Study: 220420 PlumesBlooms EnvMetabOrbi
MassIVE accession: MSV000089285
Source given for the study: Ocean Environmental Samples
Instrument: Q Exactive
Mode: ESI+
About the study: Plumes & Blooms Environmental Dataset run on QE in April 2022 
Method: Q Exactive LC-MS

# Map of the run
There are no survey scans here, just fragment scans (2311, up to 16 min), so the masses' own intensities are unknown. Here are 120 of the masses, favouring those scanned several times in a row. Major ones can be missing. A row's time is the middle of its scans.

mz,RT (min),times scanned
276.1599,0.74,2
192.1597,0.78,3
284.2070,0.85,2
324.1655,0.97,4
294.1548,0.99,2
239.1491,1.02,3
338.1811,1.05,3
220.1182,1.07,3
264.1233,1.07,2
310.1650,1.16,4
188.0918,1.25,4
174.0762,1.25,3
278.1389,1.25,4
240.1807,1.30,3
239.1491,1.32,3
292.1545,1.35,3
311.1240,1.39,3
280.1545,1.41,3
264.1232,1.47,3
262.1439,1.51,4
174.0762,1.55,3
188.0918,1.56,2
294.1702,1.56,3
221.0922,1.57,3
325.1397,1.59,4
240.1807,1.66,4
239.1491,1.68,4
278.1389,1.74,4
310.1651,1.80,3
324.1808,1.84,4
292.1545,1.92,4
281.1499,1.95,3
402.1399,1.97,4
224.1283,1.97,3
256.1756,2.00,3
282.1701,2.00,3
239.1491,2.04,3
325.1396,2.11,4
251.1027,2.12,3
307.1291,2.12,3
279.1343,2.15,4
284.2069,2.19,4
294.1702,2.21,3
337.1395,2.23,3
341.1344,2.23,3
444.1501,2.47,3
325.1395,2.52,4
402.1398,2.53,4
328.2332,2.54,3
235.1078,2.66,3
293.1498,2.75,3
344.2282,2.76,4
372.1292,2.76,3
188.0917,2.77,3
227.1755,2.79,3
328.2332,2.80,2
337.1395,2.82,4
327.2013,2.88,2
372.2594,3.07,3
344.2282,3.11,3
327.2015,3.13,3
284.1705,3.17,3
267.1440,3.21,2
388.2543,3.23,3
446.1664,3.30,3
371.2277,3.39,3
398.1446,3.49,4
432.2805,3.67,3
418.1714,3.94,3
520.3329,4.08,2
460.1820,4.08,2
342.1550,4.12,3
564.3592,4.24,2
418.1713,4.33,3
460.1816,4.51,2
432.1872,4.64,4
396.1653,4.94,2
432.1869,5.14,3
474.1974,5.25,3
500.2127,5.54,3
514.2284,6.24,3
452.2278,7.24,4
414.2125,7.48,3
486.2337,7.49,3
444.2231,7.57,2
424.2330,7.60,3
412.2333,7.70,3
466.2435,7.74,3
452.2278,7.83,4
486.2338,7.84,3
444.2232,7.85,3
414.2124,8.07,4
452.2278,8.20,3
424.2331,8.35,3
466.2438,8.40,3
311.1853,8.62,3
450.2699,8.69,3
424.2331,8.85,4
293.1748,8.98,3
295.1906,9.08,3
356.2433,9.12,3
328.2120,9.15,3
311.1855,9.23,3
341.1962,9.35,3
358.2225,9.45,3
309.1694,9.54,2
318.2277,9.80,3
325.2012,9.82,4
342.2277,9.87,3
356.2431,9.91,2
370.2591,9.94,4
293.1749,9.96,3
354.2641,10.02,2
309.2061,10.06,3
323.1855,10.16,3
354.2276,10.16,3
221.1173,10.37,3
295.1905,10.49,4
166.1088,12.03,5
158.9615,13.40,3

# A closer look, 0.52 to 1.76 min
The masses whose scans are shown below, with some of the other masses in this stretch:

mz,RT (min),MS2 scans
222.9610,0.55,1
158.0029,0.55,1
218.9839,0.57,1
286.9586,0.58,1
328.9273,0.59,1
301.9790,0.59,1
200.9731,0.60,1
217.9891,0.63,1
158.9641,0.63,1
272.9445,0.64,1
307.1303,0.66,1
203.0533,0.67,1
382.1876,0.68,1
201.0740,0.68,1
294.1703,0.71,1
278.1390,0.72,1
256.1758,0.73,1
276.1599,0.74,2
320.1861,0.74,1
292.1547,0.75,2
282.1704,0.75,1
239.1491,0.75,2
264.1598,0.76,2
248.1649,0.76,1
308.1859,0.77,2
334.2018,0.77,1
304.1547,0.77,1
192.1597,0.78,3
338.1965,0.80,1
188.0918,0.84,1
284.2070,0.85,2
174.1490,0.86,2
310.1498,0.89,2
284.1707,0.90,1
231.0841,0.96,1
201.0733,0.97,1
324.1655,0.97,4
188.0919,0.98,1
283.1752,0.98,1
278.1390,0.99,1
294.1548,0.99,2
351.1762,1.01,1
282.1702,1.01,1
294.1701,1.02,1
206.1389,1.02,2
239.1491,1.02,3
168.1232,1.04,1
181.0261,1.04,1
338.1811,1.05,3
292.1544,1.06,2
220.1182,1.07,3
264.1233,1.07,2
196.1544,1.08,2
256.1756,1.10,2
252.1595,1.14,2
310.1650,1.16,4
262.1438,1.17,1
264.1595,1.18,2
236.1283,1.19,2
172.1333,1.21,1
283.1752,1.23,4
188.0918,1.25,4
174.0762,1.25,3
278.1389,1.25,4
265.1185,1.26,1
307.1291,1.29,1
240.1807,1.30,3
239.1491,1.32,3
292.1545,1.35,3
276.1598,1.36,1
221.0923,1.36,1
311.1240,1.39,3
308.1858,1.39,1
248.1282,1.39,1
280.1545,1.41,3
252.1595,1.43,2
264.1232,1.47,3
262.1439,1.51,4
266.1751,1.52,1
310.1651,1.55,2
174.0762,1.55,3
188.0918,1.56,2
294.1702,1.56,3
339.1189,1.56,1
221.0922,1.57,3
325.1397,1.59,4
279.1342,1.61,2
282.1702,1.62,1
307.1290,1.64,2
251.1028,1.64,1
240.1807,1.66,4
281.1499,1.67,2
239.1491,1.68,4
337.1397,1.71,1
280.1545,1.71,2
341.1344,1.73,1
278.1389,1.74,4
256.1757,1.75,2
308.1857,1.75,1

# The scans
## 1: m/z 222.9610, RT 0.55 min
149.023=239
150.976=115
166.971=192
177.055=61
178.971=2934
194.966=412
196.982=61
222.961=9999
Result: Likely inorganic or metal-containing ion. Estimated probability 0.80.

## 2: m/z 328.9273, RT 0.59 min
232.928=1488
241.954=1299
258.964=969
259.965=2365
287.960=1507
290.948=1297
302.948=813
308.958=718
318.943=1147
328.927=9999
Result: Likely inorganic or metal-containing ion. Estimated probability 0.80.

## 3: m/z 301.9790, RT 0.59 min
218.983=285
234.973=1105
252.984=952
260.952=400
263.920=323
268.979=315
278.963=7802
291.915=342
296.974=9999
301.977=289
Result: Likely inorganic or metal-containing ion. Estimated probability 0.80.

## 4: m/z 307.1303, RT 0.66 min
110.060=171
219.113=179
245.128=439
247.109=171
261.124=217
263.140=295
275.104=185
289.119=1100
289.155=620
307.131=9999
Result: Losses from the precursor: H2O to 289.119, CH4O to 275.104, CO2 to 263.140, C2H4O2 to 247.109. Low-mass fragments fit 110.060 C6H8NO+.

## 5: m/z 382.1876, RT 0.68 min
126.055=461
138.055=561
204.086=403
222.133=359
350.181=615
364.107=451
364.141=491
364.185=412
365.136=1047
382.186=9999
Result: Low-mass fragments fit 138.055 C7H8NO2+, 126.055 C6H8NO2+.

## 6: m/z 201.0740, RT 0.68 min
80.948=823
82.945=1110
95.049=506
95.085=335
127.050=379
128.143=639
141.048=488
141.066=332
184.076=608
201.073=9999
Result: Low-mass fragments fit 141.066 C6H9N2O2+, 127.050 C5H7N2O2+, 95.085 C7H11+, 95.049 C6H7O+.

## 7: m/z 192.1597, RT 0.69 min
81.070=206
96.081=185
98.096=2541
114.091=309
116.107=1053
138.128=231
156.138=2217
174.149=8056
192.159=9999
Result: Triisopropanolamine, C9H21NO3, [M+H]+, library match (level 2). SMILES CC(O)CN(CC(C)O)CC(C)O.
Assigned peaks:
  81.070 C6H9+
  96.081 C6H10N+
  98.096 C6H12N+
  114.091 C6H12NO+
  116.107 C6H14NO+
  138.128 C9H16N+
  156.138 C9H18NO+
  174.149 C9H20NO2+
  192.159 C9H22NO3+ (precursor)

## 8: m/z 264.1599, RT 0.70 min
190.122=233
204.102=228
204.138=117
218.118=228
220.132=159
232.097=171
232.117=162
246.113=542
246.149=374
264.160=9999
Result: Ion formula C15H22NO3+; adduct and structure open. Estimated probability 0.95.
Assigned peaks:
  190.122 C12H16NO+
  204.102 C12H14NO2+
  204.138 C13H18NO+
  218.118 C13H16NO2+
  246.149 C15H20NO2+
  264.160 C15H22NO3+ (precursor)

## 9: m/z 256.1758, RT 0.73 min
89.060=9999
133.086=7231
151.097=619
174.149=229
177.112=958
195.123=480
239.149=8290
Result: [M+NH4]+ of C10H22O6: pentaethylene glycol, OCCOCCOCCOCCOCCO. Estimated probability 0.91. Class: Organooxygen compounds.
Assigned peaks:
  89.060 C4H9O2+ (piece *CCOCCO)
  133.086 C6H13O3+ (piece *CCOCCOCCO)
  151.097 C6H15O4+ (piece *OCCOCCOCCO)
  177.112 C8H17O4+ (piece *CCOCCOCCOCCO)
  195.123 C8H19O5+ (piece *OCCOCCOCCOCCO)
  239.149 C10H23O6+
Chance of each structure for C10H22O6 [M+NH4]+:
  pentaethylene glycol, OCCOCCOCCOCCOCCO, p=91%
  none of these, p=9%

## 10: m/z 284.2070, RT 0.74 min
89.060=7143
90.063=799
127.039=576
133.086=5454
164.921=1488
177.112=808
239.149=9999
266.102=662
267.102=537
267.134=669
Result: C12H30NO6+; most likely C12H26O6 as [M+NH4]+. No structure assigned. Estimated probability 0.84. Class: Organooxygen compounds.
Assigned peaks:
  89.060 C4H9O2+
  127.039 C6H7O3+
  133.086 C6H13O3+
  239.149 C10H23O6+
Chance of each structure for C12H26O6 [M+NH4]+:
  3,6,9,12,15-Pentaoxaheptadecan-1-ol, CCOCCOCCOCCOCCOCCO, p=16%
  none of these, p=84%

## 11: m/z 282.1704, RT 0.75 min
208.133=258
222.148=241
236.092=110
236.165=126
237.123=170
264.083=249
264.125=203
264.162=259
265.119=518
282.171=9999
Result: Best ion formula, uncertain: C15H24NO4+.

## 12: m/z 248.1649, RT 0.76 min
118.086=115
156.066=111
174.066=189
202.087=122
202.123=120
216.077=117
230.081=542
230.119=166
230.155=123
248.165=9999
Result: Best ion formula, uncertain: C15H22NO2+.

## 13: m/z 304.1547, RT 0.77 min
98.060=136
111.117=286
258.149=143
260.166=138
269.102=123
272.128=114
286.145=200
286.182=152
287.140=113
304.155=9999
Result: C17H22NO4+; most likely C17H21NO4 as [M+H]+. No structure assigned. Estimated probability 0.83.
Assigned peaks:
  98.060 C5H8NO+
  111.117 C8H15+
  258.149 C16H20NO2+
  260.166 C16H22NO2+
  272.128 C16H18NO3+
  286.145 C17H20NO3+
  304.155 C17H22NO4+ (precursor)
Chance of each structure for C17H21NO4 [M+H]+:
  COC1=C(C)C(=O)OC12C(=O)C(C)=C1CCCN3CCCC132 (in silico), p=12%
  Hydromorphinol, CN1CCC23c4c5ccc(O)c4OC2C(O)CCC3(O)C1C5, p=4%
  Cephalezomine H, OC1CC23CCCN2CCc2cc4c(cc2C3C1O)OCO4, p=4%
  none of these, p=80%

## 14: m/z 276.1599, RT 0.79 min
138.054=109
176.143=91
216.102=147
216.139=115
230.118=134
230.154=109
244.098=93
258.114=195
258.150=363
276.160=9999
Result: Ion formula C16H22NO3+; adduct and structure open. Estimated probability 0.95.
Assigned peaks:
  138.054 C7H8NO2+
  176.143 C12H18N+
  216.102 C13H14NO2+
  216.139 C14H18NO+
  230.118 C14H16NO2+
  230.154 C15H20NO+
  276.160 C16H22NO3+ (precursor)
Chance of each structure for C16H21NO3 [M+H]+:
  Annotine, CC12CC34C5CCCN3CC=CC4(O)C1CC5OC2=O, p=26%
  Annotinine, CC1CC23C4CCCN2CC2OC2C13C1CC4OC1=O, p=16%
  CCCC12C3CCCN1C=CC(=O)C2C1CC3OC1=O, p=5%
  O=C1CC2=C(CCCN3CCC4=CCC(O)CC423)CO1, p=4%
  none of these, p=49%

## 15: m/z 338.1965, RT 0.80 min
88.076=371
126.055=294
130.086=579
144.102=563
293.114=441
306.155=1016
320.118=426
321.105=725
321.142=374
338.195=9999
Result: Ion formula C18H28NO5+; adduct and structure open. This ion alone may not settle the call. Estimated probability 0.94.
Assigned peaks:
  88.076 C4H10NO+
  126.055 C6H8NO2+
  130.086 C6H12NO2+
  144.102 C7H14NO2+
  338.195 C18H28NO5+ (precursor)

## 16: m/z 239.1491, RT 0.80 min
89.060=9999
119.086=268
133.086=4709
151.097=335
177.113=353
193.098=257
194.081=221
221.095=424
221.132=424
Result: Appears at about the same time as scan 9, and the two masses fit one molecule, C10H22O6, as [M+NH4]+ there and [M+H]+ here. [M+H]+ of C10H22O6, probably pentaethylene glycol, OCCOCCOCCOCCOCCO. Estimated probability 0.83. Class: Organooxygen compounds.
Assigned peaks:
  89.060 C4H9O2+ (piece *CCOCCO)
  133.086 C6H13O3+ (piece *CCOCCOCCO)
Chance of each structure for C10H22O6 [M+H]+:
  pentaethylene glycol, OCCOCCOCCOCCOCCO, p=83%
  none of these, p=17%

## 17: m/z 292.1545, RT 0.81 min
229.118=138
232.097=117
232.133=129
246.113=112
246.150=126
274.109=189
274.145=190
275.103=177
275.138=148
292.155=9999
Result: C16H22NO4+; most likely C16H21NO4 as [M+H]+. No structure assigned. Estimated probability 0.75.
Assigned peaks:
  232.097 C13H14NO3+
  232.133 C14H18NO2+
  246.113 C14H16NO3+
  246.150 C15H20NO2+
  274.145 C16H20NO3+
  292.155 C16H22NO4+ (precursor)

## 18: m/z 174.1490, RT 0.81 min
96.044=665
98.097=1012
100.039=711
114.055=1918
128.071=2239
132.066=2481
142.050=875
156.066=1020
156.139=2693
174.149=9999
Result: Comes out with scan 7, and together they fit one molecule, C9H21NO3, as [M+H]+ there and [M+H-H2O]+ here. So this ion is probably C9H20NO2+.

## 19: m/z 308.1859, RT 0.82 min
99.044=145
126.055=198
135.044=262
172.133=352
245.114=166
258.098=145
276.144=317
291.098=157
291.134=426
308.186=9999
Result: Best ion formula, uncertain: C17H26NO4+. Estimated probability 0.57.
Assigned peaks:
  99.044 C5H7O2+
  126.055 C6H8NO2+
  135.044 C8H7O2+
  172.133 C9H18NO2+
  308.186 C17H26NO4+ (precursor)

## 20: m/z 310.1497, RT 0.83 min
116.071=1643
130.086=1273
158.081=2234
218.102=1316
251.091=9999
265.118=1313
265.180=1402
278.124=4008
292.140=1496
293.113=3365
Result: Ion formula C12H24NO8+; adduct and structure open. This scan alone may not settle the call.

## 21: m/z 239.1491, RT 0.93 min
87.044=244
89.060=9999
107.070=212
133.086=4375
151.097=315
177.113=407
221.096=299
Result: [M+H]+ of C10H22O6, probably pentaethylene glycol, OCCOCCOCCOCCOCCO. Estimated probability 0.84. Class: Organooxygen compounds.
Assigned peaks:
  89.060 C4H9O2+ (piece *CCOCCO)
  133.086 C6H13O3+ (piece *CCOCCOCCO)
  177.113 C8H17O4+ (piece *CCOCCOCCOCCO)
Chance of each structure for C10H22O6 [M+H]+:
  pentaethylene glycol, OCCOCCOCCOCCOCCO, p=84%
  none of these, p=16%

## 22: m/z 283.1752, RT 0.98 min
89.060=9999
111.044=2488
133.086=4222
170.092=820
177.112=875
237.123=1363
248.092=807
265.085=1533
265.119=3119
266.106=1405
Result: Low-mass fragments fit 170.092 C7H12N3O2+, 133.086 C6H13O3+, 89.060 C4H9O2+.

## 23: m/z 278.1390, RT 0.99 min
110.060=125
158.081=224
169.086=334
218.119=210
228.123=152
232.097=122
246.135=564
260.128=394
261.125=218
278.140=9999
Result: Best ion formula, uncertain: C15H20NO4+. Estimated probability 0.90.
Assigned peaks:
  110.060 C6H8NO+
  158.081 C7H12NO3+
  169.086 C9H13O3+
  228.123 C11H18NO4+
  232.097 C13H14NO3+
  260.128 C15H18NO3+
  278.140 C15H20NO4+ (precursor)

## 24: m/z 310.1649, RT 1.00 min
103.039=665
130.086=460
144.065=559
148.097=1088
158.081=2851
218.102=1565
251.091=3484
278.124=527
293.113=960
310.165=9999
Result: [M]+ of C16H24NO5; a weak lead is Sinapine, COc1cc(C=CC(=O)OCC[N+](C)(C)C)cc(OC)c1O or something close to it. Estimated probability 0.63.
Assigned peaks:
  103.039 C4H7O3+
  130.086 C6H12NO2+
  144.065 C6H10NO3+
  148.097 C6H14NO3+
  158.081 C7H12NO3+
  218.102 C9H16NO5+
  251.091 C13H15O5+
  310.165 C16H24NO5+ (precursor)
Chance of each structure for C16H24NO5 [M]+:
  Sinapine, COc1cc(C=CC(=O)OCC[N+](C)(C)C)cc(OC)c1O, p=11%
  none of these, p=89%

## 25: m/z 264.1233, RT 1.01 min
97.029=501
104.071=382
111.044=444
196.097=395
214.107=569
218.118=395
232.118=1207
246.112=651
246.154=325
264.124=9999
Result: Ion formula C14H18NO4+; adduct and structure open. Estimated probability 0.94.
Assigned peaks:
  97.029 C5H5O2+
  104.071 C4H10NO2+
  111.044 C6H7O2+
  196.097 C10H14NO3+
  214.107 C10H16NO4+
  218.118 C13H16NO2+
  264.124 C14H18NO4+ (precursor)

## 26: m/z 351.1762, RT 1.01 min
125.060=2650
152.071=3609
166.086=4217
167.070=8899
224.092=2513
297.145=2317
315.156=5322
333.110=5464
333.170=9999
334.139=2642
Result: Best ion formula, uncertain: C14H27N2O8+. This ion alone may not settle the call. Estimated probability 0.55.
Assigned peaks:
  125.060 C7H9O2+
  152.071 C8H10NO2+
  166.086 C9H12NO2+
  167.070 C9H11O3+
  224.092 C11H14NO4+
  297.145 C14H21N2O5+
  315.156 C14H23N2O6+

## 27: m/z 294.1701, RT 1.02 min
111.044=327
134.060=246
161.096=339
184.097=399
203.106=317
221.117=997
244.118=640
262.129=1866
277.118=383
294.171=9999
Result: Ion formula C16H24NO4+; adduct and structure open. Estimated probability 0.91.
Assigned peaks:
  111.044 C6H7O2+
  134.060 C8H8NO+
  161.096 C11H13O+
  184.097 C9H14NO3+
  203.106 C13H15O2+
  221.117 C13H17O3+
  294.171 C16H24NO4+ (precursor)

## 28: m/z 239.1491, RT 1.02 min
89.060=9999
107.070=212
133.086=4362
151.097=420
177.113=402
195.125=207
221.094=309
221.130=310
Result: [M+H]+ of C10H22O6, probably pentaethylene glycol, OCCOCCOCCOCCOCCO. Estimated probability 0.90. Class: Organooxygen compounds.
Assigned peaks:
  89.060 C4H9O2+ (piece *CCOCCO)
  133.086 C6H13O3+ (piece *CCOCCOCCO)
  151.097 C6H15O4+ (piece *OCCOCCOCCO)
  177.113 C8H17O4+ (piece *CCOCCOCCOCCO)
Chance of each structure for C10H22O6 [M+H]+:
  pentaethylene glycol, OCCOCCOCCOCCOCCO, p=90%
  none of these, p=10%

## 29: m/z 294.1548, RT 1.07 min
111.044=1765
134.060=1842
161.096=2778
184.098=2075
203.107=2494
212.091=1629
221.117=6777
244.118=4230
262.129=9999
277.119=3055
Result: C12H24NO7+; most likely C12H23NO7 as [M+H]+. No structure assigned. Estimated probability 0.75.
Assigned peaks:
  111.044 C6H7O2+
  134.060 C8H8NO+
  161.096 C11H13O+
  184.098 C9H14NO3+
  212.091 C10H14NO4+
  244.118 C11H18NO5+
  262.129 C11H20NO6+

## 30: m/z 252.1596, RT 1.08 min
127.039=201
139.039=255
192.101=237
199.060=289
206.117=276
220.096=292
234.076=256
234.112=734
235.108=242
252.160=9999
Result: Best ion formula, uncertain: C14H22NO3+. This scan alone may not settle the call. Estimated probability 0.82.
Assigned peaks:
  127.039 C6H7O3+
  139.039 C7H7O3+
  192.101 C11H14NO2+
  252.160 C14H22NO3+ (precursor)

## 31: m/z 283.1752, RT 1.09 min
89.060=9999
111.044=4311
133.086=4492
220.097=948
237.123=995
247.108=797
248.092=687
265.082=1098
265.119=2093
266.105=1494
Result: Tentative formulas, best first: C12H27O7+ 0.50. Low-mass fragments fit 133.086 C6H13O3+, 89.060 C4H9O2+.

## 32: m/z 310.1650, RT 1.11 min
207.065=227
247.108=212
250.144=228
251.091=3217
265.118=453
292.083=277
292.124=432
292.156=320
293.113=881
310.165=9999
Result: Ion formula C16H24NO5+; adduct and structure open. Estimated probability 0.92. Class: Cinnamic acids and derivatives.
Assigned peaks:
  207.065 C11H11O4+
  250.144 C14H20NO3+
  251.091 C13H15O5+
  310.165 C16H24NO5+ (precursor)

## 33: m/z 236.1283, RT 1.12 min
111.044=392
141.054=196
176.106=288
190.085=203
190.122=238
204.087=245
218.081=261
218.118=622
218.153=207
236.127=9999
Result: Ion formula C13H18NO3+; adduct and structure open. This scan alone may not settle the call. Estimated probability 0.98.
Assigned peaks:
  111.044 C6H7O2+
  141.054 C7H9O3+
  176.106 C11H14NO+
  218.118 C13H16NO2+
  236.127 C13H18NO3+ (precursor)

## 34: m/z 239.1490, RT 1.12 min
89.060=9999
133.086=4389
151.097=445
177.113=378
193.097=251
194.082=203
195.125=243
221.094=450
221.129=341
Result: [M+H]+ of C10H22O6, probably pentaethylene glycol, OCCOCCOCCOCCOCCO. Estimated probability 0.84. Class: Organooxygen compounds.
Assigned peaks:
  89.060 C4H9O2+ (piece *CCOCCO)
  133.086 C6H13O3+ (piece *CCOCCOCCO)
  151.097 C6H15O4+ (piece *OCCOCCOCCO)
Chance of each structure for C10H22O6 [M+H]+:
  pentaethylene glycol, OCCOCCOCCOCCOCCO, p=84%
  none of these, p=16%

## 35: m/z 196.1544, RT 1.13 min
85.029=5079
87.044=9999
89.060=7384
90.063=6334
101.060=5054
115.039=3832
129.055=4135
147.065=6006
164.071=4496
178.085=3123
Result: Best ion formula, uncertain: C8H22NO4+.

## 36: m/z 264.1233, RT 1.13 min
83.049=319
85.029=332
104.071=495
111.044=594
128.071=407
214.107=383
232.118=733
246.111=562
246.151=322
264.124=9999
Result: Ion formula C14H18NO4+; adduct and structure open. Estimated probability 1.00.
Assigned peaks:
  83.049 C5H7O+
  85.029 C4H5O2+
  104.071 C4H10NO2+
  111.044 C6H7O2+
  128.071 C6H10NO2+
  214.107 C10H16NO4+
  264.124 C14H18NO4+ (precursor)

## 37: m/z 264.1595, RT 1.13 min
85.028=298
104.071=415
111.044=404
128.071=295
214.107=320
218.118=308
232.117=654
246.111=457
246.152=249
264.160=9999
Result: Best ion formula, uncertain: C15H22NO3+. Estimated probability 0.76.
Assigned peaks:
  85.028 C4H5O2+
  104.071 C4H10NO2+
  111.044 C6H7O2+
  128.071 C6H10NO2+
  218.118 C13H16NO2+
  264.160 C15H22NO3+ (precursor)

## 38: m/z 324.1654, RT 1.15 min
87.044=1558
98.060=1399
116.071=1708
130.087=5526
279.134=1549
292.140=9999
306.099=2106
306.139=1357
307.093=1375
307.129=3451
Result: C13H26NO8+; most likely C13H25NO8 as [M+H]+. No structure assigned. This scan alone may not settle the call. Estimated probability 0.80.
Assigned peaks:
  87.044 C4H7O2+
  98.060 C5H8NO+
  116.071 C5H10NO2+
  130.087 C6H12NO2+
  292.140 C12H22NO7+

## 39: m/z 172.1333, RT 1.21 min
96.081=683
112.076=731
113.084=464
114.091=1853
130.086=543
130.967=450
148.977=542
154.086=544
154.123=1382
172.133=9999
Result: C9H18NO2+; most likely C9H17NO2 as [M+H]+. No structure assigned. Estimated probability 0.80.
Assigned peaks:
  96.081 C6H10N+
  112.076 C6H10NO+
  114.091 C6H12NO+
  130.086 C6H12NO2+
  154.123 C9H16NO+
  172.133 C9H18NO2+ (precursor)

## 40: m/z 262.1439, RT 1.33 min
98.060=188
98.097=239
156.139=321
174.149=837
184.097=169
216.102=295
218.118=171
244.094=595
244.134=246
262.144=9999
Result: Ion formula C15H20NO3+; adduct and structure open.

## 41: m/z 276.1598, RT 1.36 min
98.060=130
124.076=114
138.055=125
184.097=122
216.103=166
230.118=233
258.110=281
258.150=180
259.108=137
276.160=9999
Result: Best ion formula, uncertain: C16H22NO3+. Estimated probability 0.83.
Assigned peaks:
  98.060 C5H8NO+
  124.076 C7H10NO+
  138.055 C7H8NO2+
  184.097 C9H14NO3+
  230.118 C14H16NO2+
  276.160 C16H22NO3+ (precursor)

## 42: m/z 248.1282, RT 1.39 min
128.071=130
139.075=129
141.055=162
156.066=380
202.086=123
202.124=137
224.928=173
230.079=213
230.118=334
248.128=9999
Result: Ion formula C14H18NO3+; adduct and structure open. Estimated probability 0.98.
Assigned peaks:
  128.071 C6H10NO2+
  139.075 C8H11O2+
  141.055 C7H9O3+
  156.066 C7H10NO3+
  202.086 C12H12NO2+
  202.124 C13H16NO+
  230.118 C14H16NO2+
  248.128 C14H18NO3+ (precursor)

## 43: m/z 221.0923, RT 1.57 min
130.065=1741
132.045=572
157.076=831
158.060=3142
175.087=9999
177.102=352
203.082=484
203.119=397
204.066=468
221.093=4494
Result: Ion formula C11H13N2O3+; adduct and structure open. Estimated probability 1.00. Class: Indoles and derivatives.
Assigned peaks:
  130.065 C9H8N+
  132.045 C8H6NO+
  157.076 C10H9N2+
  158.060 C10H8NO+
  175.087 C10H11N2O+
  203.082 C11H11N2O2+
  204.066 C11H10NO3+
  221.093 C11H13N2O3+ (precursor)

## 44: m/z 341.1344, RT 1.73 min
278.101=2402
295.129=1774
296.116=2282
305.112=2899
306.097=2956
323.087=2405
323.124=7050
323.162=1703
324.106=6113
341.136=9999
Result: Ion formula C15H21N2O7+; adduct and structure open. Estimated probability 1.00.
Assigned peaks:
  295.129 C14H19N2O5+
  306.097 C15H16NO6+
  323.124 C15H19N2O6+
  341.136 C15H21N2O7+ (precursor)

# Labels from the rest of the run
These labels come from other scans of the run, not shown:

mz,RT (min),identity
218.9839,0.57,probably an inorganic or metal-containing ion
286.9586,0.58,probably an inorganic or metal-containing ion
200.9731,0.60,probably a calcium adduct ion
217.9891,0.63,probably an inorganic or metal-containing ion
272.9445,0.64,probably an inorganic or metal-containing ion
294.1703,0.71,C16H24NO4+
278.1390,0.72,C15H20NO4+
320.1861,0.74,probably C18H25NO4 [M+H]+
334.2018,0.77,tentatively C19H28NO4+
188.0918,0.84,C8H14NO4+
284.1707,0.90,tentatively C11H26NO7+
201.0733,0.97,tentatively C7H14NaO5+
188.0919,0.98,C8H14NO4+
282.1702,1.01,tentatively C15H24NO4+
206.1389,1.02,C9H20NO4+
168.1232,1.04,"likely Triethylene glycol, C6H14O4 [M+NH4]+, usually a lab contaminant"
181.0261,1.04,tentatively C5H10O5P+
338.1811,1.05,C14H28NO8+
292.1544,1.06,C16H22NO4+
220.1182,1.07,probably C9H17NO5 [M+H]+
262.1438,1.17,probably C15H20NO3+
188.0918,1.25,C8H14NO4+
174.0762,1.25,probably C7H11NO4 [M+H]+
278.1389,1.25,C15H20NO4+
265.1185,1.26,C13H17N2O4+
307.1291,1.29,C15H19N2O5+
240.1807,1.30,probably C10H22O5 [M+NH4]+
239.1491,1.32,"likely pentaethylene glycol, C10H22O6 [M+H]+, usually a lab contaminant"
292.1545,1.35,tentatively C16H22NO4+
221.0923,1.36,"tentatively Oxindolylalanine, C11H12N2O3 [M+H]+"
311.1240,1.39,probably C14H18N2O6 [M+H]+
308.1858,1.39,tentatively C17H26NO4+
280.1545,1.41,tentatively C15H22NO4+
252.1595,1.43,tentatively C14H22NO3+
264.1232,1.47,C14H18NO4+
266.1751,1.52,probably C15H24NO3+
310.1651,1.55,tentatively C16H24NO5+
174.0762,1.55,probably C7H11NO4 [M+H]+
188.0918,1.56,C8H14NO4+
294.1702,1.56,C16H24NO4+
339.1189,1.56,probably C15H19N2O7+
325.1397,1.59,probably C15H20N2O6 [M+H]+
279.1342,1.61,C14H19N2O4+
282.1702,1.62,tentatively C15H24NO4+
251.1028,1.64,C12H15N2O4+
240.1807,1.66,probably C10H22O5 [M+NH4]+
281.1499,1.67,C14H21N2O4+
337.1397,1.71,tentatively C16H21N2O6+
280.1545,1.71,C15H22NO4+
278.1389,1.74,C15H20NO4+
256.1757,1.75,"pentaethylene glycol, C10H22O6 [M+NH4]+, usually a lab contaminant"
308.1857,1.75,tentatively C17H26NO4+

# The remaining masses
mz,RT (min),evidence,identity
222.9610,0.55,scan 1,probably an inorganic or metal-containing ion
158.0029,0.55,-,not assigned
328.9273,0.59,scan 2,probably an inorganic or metal-containing ion
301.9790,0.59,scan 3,probably an inorganic or metal-containing ion
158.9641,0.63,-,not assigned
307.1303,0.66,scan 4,not assigned
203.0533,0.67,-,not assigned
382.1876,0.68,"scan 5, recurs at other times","not assigned (perhaps background, or a peak's tail)"
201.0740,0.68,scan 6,not assigned
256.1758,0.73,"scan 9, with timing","probably [M+NH4]+ of the molecule that gives 239.1491 (likely pentaethylene glycol), usually a lab contaminant"
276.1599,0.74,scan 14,C16H22NO3+
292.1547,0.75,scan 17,probably C16H21NO4 [M+H]+
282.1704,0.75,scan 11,tentatively C15H24NO4+
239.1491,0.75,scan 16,"likely pentaethylene glycol, C10H22O6 [M+H]+, usually a lab contaminant"
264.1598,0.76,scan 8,C15H22NO3+
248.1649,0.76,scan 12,tentatively C15H22NO2+
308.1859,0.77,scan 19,tentatively C17H26NO4+
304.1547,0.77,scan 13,probably C17H21NO4 [M+H]+
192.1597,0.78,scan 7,"putatively Triisopropanolamine, C9H21NO3 [M+H]+, usually a lab contaminant"
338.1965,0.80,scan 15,probably C18H28NO5+
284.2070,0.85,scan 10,probably C12H26O6 [M+NH4]+
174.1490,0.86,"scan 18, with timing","probably [M+H-H2O]+ of the molecule that gives 192.1597 (putatively Triisopropanolamine), usually a lab contaminant"
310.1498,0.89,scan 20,probably C12H24NO8+
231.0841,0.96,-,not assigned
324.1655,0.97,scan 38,probably C13H25NO8 [M+H]+
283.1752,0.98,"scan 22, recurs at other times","not assigned (perhaps background, or a peak's tail)"
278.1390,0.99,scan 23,tentatively C15H20NO4+
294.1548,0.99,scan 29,probably C12H23NO7 [M+H]+
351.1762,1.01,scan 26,tentatively C14H27N2O8+
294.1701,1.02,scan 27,C16H24NO4+
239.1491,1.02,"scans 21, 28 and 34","likely pentaethylene glycol, C10H22O6 [M+H]+, usually a lab contaminant"
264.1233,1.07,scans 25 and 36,C14H18NO4+
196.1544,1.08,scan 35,tentatively C8H22NO4+
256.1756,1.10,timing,"probably [M+NH4]+ of the molecule that gives 239.1491 (likely pentaethylene glycol), usually a lab contaminant"
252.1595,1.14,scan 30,tentatively C14H22NO3+
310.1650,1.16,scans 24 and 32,"tentatively Sinapine or an isomer, C16H24NO5 [M]+"
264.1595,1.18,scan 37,tentatively C15H22NO3+
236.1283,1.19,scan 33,probably C13H18NO3+
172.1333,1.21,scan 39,probably C9H17NO2 [M+H]+
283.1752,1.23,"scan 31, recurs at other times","not assigned (perhaps background, or a peak's tail)"
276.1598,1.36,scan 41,tentatively C16H22NO3+
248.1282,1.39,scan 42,C14H18NO3+
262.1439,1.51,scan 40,probably C15H20NO3+
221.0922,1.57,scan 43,C11H13N2O3+
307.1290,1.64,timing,probably [M+H-H2O]+ of the molecule that gives 325.1397 (C15H20N2O6)
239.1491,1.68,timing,"probably [M+H]+ of the molecule that gives 256.1757 (pentaethylene glycol), usually a lab contaminant"
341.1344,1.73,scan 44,C15H21N2O7+

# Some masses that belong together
- At 0.75 min, 2 masses probably come from one molecule, likely pentaethylene glycol (C10H22O6), usually a lab contaminant: 239.1491 [M+H]+ and 256.1758 [M+NH4]+.
- At 0.78 min, 2 masses probably come from one molecule, putatively Triisopropanolamine (C9H21NO3), usually a lab contaminant: 192.1597 [M+H]+ and 174.1490 [M+H-H2O]+.
- At 1.02 min, 2 masses probably come from one molecule, likely pentaethylene glycol (C10H22O6), usually a lab contaminant: 239.1491 [M+H]+ and 256.1756 [M+NH4]+.
- At 1.59 min, 2 masses probably come from one molecule, C15H20N2O6: 325.1397 [M+H]+ and 307.1290 [M+H-H2O]+.
- At 1.75 min, 2 masses probably come from one molecule, pentaethylene glycol (C10H22O6), usually a lab contaminant: 256.1757 [M+NH4]+ and 239.1491 [M+H]+.